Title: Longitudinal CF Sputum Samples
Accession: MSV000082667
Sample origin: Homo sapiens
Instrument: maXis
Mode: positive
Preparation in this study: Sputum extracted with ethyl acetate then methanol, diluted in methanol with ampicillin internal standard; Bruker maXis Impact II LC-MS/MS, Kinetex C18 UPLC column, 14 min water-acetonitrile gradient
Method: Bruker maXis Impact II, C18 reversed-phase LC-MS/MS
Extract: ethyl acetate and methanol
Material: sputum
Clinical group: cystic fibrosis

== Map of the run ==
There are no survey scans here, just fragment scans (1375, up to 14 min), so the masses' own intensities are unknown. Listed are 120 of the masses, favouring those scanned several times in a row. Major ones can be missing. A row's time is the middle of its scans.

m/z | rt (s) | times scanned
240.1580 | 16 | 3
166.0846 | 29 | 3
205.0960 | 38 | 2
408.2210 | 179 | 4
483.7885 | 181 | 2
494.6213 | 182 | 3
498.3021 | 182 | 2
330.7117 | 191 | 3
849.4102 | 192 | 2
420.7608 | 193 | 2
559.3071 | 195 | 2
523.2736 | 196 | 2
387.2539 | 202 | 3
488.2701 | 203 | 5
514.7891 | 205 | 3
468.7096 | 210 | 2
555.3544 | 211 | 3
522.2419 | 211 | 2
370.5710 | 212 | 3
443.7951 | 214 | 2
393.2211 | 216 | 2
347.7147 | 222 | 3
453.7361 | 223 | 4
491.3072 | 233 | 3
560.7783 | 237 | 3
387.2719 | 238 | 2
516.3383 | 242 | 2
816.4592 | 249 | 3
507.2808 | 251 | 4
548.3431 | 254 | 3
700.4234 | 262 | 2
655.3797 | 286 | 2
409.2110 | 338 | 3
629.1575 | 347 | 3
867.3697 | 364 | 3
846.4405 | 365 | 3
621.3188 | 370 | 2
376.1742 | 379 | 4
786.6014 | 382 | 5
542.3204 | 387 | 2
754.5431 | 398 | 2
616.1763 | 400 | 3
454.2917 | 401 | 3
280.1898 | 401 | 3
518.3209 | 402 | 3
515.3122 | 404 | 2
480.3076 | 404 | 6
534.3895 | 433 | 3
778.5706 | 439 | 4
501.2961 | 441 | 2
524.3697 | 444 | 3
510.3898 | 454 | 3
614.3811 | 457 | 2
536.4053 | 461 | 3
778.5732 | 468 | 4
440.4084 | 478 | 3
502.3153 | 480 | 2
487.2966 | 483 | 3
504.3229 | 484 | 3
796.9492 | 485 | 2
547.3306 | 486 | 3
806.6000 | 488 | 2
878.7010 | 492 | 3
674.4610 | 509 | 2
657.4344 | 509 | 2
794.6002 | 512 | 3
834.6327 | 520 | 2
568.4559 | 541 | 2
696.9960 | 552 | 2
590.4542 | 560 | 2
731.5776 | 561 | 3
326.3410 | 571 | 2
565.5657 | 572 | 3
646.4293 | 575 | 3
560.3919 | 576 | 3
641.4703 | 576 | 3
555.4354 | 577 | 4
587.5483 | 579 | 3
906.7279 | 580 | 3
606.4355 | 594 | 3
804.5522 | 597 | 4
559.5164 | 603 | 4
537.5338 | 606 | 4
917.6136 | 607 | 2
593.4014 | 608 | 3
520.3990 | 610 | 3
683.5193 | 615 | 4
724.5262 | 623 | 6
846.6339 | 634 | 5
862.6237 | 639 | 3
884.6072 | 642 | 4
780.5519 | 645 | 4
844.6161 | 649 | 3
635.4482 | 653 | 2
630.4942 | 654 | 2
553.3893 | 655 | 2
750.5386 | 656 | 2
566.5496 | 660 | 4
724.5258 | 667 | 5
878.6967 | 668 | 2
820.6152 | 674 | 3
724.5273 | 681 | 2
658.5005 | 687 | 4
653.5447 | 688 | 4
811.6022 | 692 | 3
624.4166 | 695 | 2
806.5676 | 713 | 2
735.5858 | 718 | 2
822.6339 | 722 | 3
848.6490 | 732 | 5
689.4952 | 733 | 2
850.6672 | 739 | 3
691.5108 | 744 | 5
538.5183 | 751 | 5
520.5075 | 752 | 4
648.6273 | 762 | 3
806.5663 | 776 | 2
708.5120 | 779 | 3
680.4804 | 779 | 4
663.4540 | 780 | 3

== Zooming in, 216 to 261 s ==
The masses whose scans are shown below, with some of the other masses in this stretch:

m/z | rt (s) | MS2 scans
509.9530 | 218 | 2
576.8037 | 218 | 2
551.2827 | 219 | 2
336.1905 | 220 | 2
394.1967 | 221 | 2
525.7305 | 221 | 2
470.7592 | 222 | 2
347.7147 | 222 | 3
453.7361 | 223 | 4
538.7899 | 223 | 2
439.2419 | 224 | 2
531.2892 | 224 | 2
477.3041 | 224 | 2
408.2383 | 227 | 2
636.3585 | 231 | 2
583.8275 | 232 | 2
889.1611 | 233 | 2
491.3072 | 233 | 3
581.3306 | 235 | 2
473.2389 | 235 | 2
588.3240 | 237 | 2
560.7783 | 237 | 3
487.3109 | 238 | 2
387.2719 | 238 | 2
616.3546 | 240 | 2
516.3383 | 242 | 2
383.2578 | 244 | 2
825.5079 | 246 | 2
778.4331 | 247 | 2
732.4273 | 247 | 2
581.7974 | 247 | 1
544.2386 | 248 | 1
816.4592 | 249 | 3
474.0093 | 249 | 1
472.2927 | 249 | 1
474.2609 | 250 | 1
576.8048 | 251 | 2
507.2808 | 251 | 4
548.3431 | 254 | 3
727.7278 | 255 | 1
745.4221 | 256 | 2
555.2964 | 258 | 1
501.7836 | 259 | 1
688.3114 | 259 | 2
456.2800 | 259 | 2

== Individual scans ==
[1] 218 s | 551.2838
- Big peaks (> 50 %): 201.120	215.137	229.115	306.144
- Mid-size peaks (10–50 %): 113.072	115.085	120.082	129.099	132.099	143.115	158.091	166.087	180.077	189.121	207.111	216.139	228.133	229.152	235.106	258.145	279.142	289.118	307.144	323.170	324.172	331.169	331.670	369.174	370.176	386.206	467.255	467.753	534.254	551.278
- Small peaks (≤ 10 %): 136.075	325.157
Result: Likely formula C25H38N6O8 ([M+H]+, ion C25H39N6O8+). (p = 0.94).
Fragment ions: 136.075 C8H10NO+ | 158.091 C6H12N3O2+ | 180.077 C10H12O3+• | 189.121 C8H17N2O3+ | 207.111 C11H15N2O2+ | 215.137 C10H19N2O3+ | 228.133 C10H18N3O3+ | 229.115 C8H15N5O3+• | 229.152 C11H21N2O3+ | 235.106 C12H15N2O3+ | 289.118 C16H13N6+ | 323.170 C15H23N4O4+ | 369.174 C16H25N4O6+ | 386.206 C21H28N3O4+ | 534.254 C25H36N5O8+ | 551.278 C25H39N6O8+ (precursor)

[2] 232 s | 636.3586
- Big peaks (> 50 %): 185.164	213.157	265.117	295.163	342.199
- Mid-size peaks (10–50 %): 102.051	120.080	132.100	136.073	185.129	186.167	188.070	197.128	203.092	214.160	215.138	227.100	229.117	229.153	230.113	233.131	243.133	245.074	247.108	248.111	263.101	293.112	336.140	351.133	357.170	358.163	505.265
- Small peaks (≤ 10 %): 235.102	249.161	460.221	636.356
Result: Likely formula C31H49N5O9 ([M+H]+, ion C31H50N5O9+). (p = 0.94).
Fragment ions: 120.080 C8H10N+ | 132.100 C6H14NO2+ | 185.164 C10H21N2O+ | 188.070 C11H10NO2+ | 197.128 C10H17N2O2+ | 203.092 C10H11N4O+ | 215.138 C10H19N2O3+ | 227.100 C8H13N5O3+• | 229.117 C10H17N2O4+ | 229.153 C11H21N2O3+ | 233.131 C18H17+ | 235.102 C7H15N4O5+ | 243.133 C11H19N2O4+ | 245.074 C9H13N2O6+ | 247.108 C16H13N3+• | 248.111 C10H18NO6+ | 263.101 C13H15N2O4+ | 265.117 C13H17N2O4+ | 293.112 C14H17N2O5+ | 295.163 C15H23N2O4+ | 342.199 C16H28N3O5+ | 358.163 C20H24NO5+ | 636.356 C31H50N5O9+ (precursor)

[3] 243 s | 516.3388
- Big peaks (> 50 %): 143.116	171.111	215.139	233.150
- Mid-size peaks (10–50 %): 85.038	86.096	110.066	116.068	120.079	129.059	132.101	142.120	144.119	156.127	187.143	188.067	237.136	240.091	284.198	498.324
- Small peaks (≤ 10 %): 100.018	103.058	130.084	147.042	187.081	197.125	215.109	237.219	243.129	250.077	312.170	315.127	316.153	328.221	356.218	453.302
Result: Likely formula C24H45N5O7 ([M+H]+, ion C24H46N5O7+). (p = 0.92). Likely class: Carboxylic acids and derivatives.
Fragment ions: 86.096 C5H12N+ | 120.079 C8H10N+ | 132.101 C6H14NO2+ | 147.042 C9H7O2+ | 171.111 C8H15N2O2+ | 187.081 C6H11N4O3+ | 187.143 C9H19N2O2+ | 215.139 C13H17N3+• | 233.150 C13H19N3O+• | 237.136 C16H17N2+ | 237.219 C16H29O+ | 240.091 C5H14N5O6+ | 243.129 C6H19N4O6+ | 250.077 C6H12N5O6+ | 315.127 C12H19N4O6+ | 328.221 C16H30N3O4+ | 356.218 C22H30NO3+ | 453.302 C23H41N4O5+ | 498.324 C24H44N5O6+

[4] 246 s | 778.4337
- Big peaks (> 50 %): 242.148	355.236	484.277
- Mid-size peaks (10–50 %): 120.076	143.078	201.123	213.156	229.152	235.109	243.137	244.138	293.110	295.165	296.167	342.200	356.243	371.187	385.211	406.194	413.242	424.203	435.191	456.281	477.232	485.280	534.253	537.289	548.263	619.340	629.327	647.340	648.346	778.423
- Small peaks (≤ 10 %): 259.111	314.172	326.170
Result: Likely formula C37H59N7O11 ([M+H]+, ion C37H60N7O11+). (p = 0.90).
Fragment ions: 120.076 C3H10N3O2+ | 229.152 C11H21N2O3+ | 235.109 C17H15O+ | 242.148 C11H20N3O3+ | 243.137 C16H19O2+ | 355.236 C22H31N2O2+ | 356.243 C20H30N5O+ | 484.277 C27H38N3O5+ | 534.253 C25H36N5O8+ | 548.263 C21H38N7O10+ | 619.340 C30H47N6O8+ | 778.423 C37H60N7O11+ (precursor)

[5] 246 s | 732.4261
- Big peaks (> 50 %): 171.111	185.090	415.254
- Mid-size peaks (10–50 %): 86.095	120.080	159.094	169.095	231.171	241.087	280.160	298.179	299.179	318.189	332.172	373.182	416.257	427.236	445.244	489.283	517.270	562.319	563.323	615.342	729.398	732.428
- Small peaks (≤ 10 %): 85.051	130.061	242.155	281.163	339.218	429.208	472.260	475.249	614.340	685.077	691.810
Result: Likely formula C36H57N7O9 ([M+H]+, ion C36H58N7O9+). A better scan would help confirm this. (p = 0.86).
Fragment ions: 120.080 C8H10N+ | 169.095 C6H11N5O+• | 171.111 C8H15N2O2+ | 185.090 C8H13N2O3+ | 231.171 C14H21N3+• | 280.160 C9H22N5O5+ | 281.163 C18H21N2O+ | 298.179 C19H24NO2+ | 489.283 C28H41O7+ | 517.270 C22H39N5O9+• | 615.342 C31H47N6O7+ | 732.428 C36H58N7O9+ (precursor)

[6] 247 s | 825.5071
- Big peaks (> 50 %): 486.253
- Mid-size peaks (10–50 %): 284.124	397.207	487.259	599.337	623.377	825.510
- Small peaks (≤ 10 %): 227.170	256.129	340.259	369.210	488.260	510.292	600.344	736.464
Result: Ion formula probably C39H69N8O11+. (p = 0.76).
Fragment ions: 227.170 C8H19N8+ | 486.253 C21H36N5O8+ | 600.344 C29H50N3O10+ | 825.510 C39H69N8O11+ (precursor)

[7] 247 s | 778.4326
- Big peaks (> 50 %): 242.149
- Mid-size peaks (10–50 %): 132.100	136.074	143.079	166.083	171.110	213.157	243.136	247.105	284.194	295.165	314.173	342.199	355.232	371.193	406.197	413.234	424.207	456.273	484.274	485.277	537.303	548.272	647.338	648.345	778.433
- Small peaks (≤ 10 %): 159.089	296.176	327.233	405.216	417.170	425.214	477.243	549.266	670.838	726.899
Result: Likely formula C37H59N7O11 ([M+H]+, ion C37H60N7O11+). (p = 0.89).
Fragment ions: 132.100 C6H14NO2+ | 136.074 C8H10NO+ | 166.083 C7H10N4O+• | 242.149 C11H20N3O3+ | 243.136 C16H19O2+ | 247.105 C13H15N2O3+ | 295.165 C16H19N6+ | 314.173 C19H24NO3+ | 327.233 C11H31N6O5+ | 342.199 C16H28N3O5+ | 485.277 C19H41N4O10+ | 548.272 C28H40N2O9+• | 778.433 C37H60N7O11+ (precursor)

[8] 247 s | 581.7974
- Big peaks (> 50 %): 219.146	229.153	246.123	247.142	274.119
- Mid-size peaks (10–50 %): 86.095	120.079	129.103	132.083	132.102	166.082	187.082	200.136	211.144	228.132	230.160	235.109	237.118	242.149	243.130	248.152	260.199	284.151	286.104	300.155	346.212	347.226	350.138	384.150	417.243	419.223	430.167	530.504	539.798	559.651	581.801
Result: Low-mass fragments fit 132.102 C6H14NO2+, 86.095 C5H12N+. Commonly read as 86.095 (leucine or isoleucine immonium), though other structures fit. No confident formula. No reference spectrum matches.

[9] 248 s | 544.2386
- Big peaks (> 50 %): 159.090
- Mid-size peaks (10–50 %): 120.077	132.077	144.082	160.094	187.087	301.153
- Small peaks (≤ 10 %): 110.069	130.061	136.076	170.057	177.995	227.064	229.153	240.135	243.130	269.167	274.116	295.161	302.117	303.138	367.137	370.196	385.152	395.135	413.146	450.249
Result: Likely formula C26H33N5O8 ([M+H]+, ion C26H34N5O8+). (p = 0.72).
Fragment ions: 120.077 C3H10N3O2+ | 130.061 C4H8N3O2+ | 159.090 C10H11N2+ | 227.064 C9H11N2O5+ | 229.153 C11H21N2O3+ | 274.116 C14H16N3O3+ | 301.153 C17H21N2O3+ | 385.152 C24H21N2O3+ | 413.146 C25H21N2O4+

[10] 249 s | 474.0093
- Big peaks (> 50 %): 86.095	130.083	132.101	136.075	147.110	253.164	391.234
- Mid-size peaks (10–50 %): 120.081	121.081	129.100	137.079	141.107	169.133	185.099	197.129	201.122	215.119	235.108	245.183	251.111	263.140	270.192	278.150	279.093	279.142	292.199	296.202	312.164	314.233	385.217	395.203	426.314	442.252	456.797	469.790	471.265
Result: Low-mass fragments fit 169.133 C9H17N2O+, 136.075 C8H10NO+, 86.095 C5H12N+. Commonly read as 136.075 (tyrosine immonium), 86.095 (leucine or isoleucine immonium), though other structures fit. No confident formula. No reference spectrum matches.

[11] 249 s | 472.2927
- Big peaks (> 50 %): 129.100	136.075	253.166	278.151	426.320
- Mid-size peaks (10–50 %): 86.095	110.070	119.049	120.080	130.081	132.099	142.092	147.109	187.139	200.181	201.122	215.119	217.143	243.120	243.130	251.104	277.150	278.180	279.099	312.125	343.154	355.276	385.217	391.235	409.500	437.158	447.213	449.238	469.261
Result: Low-mass fragments fit 120.080 C8H10N+, 86.095 C5H12N+. Commonly read as 120.080 (phenylalanine immonium), 86.095 (leucine or isoleucine immonium), though other structures fit. No confident formula. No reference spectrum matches.

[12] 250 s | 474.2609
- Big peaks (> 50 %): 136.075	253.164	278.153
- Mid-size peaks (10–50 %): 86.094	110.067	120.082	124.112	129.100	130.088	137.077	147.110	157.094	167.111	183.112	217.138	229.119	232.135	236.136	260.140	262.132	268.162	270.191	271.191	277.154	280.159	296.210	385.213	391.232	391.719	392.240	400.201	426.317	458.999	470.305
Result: Low-mass fragments fit 136.075 C8H10NO+, 124.112 C8H14N+. Commonly read as 136.075 (tyrosine immonium), though other structures fit. No confident formula. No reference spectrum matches.

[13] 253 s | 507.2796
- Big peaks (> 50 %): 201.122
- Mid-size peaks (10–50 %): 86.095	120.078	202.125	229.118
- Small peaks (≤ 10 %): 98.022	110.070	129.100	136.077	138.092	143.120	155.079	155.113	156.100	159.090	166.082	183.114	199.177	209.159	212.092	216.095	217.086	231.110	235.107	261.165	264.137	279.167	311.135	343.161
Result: [M+H]+ of C25H38N4O7; a weak lead is CC(C)CC(NC(=O)C(NC(=O)C(N)CCC(=O)O)C(C)C)C(=O)NC(Cc1ccccc1)C(=O)O or something close to it. (p = 0.52). Likely class: Polypeptides.
Fragment ions: 98.022 C4H4NO2+ | 110.070 C5H8N3+ | 159.090 C10H11N2+ | 201.122 C9H17N2O3+ | 209.159 C7H21N4O3+ | 235.107 C12H15N2O3+ | 264.137 C18H18NO+ | 279.167 C15H23N2O3+

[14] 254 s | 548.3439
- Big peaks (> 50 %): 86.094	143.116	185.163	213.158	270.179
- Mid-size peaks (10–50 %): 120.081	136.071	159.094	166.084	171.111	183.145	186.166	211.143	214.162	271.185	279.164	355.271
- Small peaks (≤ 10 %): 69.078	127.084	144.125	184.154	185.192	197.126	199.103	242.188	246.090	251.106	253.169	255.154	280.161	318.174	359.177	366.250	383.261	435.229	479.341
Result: Likely formula C28H45N5O6 ([M+H]+, ion C28H46N5O6+). (p = 0.96). Likely class: Polypeptides.
Fragment ions: 120.081 C8H10N+ | 136.071 C3H10N3O3+ | 143.116 C7H15N2O+ | 166.084 C7H10N4O+• | 171.111 C8H15N2O2+ | 184.154 C8H18N5+ | 185.163 C10H21N2O+ | 197.126 C10H17N2O2+ | 199.103 C4H15N4O5+ | 211.143 C11H19N2O2+ | 213.158 C11H21N2O2+ | 242.188 C17H24N+ | 246.090 C17H12NO+ | 253.169 C17H21N2+ | 255.154 C9H23N2O6+ | 270.179 C13H24N3O3+ | 279.164 C10H23N4O5+ | 318.174 C12H24N5O5+ | 355.271 C23H35N2O+ | 366.250 C23H32N3O+ | 383.261 C19H35N4O4+

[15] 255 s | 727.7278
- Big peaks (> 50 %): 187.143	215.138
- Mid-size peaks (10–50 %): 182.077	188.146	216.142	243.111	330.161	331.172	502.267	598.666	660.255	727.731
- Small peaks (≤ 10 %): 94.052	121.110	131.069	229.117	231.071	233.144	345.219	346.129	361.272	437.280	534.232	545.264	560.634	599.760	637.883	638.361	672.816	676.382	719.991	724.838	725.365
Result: Formula candidates: C45H95N2O4+, score 0.09. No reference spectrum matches.

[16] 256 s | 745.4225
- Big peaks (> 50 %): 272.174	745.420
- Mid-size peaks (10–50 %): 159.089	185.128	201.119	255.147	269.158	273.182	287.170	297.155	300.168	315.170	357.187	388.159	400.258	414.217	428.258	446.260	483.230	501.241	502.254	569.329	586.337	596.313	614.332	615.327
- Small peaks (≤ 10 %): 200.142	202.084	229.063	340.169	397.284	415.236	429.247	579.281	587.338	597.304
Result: Likely formula C36H56N8O9 ([M+H]+, ion C36H57N8O9+). (p = 0.92).
Fragment ions: 200.142 C14H18N+ | 202.084 C12H12NO2+ | 255.147 C16H19N2O+ | 272.174 C16H22N3O+ | 300.168 C17H22N3O2+ | 400.258 C23H34N3O3+ | 414.217 C14H32N5O9+ | 501.241 C24H33N6O6+ | 502.254 C26H36N3O7+ | 569.329 C31H45N4O6+ | 579.281 C25H39N8O8+ | 586.337 C34H44N5O4+ | 596.313 C30H42N7O6+ | 614.332 C35H44N5O5+ | 615.327 C34H43N6O5+ | 745.420 C36H57N8O9+ (precursor)

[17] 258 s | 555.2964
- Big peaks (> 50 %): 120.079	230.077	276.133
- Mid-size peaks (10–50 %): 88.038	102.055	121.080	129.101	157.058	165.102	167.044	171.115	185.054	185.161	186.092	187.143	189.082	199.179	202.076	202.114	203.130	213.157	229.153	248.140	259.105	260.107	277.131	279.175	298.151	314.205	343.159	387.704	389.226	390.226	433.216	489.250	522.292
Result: Ion formula probably C29H40N5O6+. What was isolated is the M+1 isotope of that ion. (p = 0.60)

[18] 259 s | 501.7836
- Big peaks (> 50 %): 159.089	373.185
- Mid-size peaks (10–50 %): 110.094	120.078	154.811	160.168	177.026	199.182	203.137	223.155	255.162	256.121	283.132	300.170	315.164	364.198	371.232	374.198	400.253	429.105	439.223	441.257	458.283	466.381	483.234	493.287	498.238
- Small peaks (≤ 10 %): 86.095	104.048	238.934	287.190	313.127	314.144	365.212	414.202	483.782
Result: Low-mass fragments fit 160.168 C9H22NO+, 104.048 C7H6N+. No confident formula. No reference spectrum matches.

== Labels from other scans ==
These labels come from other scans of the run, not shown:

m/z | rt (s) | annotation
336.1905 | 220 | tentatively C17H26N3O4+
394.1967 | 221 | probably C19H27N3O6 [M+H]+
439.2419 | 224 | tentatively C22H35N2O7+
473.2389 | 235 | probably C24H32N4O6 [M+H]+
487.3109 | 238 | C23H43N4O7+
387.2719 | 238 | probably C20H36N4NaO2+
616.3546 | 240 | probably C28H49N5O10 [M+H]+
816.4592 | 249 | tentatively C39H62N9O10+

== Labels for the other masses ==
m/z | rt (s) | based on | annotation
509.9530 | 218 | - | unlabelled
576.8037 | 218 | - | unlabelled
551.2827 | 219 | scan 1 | probably C25H38N6O8 [M+H]+
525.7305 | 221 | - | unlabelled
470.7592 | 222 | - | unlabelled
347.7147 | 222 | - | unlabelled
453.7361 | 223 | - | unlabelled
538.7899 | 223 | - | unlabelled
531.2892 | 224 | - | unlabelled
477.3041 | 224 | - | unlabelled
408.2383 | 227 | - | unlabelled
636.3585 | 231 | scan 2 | probably C31H49N5O9 [M+H]+
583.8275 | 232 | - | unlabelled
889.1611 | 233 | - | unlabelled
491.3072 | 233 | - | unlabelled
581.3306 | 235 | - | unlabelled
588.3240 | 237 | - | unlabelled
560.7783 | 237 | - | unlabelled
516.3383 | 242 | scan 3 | probably C24H45N5O7 [M+H]+
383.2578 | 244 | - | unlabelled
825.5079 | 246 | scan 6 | tentatively C39H69N8O11+
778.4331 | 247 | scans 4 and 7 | probably C37H59N7O11 [M+H]+
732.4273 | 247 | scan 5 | probably C36H57N7O9 [M+H]+
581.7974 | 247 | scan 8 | unlabelled
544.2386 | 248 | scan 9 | probably C26H33N5O8 [M+H]+
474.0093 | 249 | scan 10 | unlabelled
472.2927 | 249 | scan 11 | unlabelled
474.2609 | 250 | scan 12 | unlabelled
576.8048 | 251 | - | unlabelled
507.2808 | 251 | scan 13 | tentatively CC(C)CC(NC(=O)C(NC(=O)C(N)CCC(=O)O)C(C)C)C(=O)NC(Cc1ccccc1)C(=O)O or an isomer, C25H38N4O7 [M+H]+
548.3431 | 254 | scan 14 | probably C28H45N5O6 [M+H]+
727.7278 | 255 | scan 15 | unlabelled
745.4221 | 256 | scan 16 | probably C36H56N8O9 [M+H]+
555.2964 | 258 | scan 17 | perhaps an isotope peak of C29H40N5O6+
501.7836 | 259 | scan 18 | unlabelled
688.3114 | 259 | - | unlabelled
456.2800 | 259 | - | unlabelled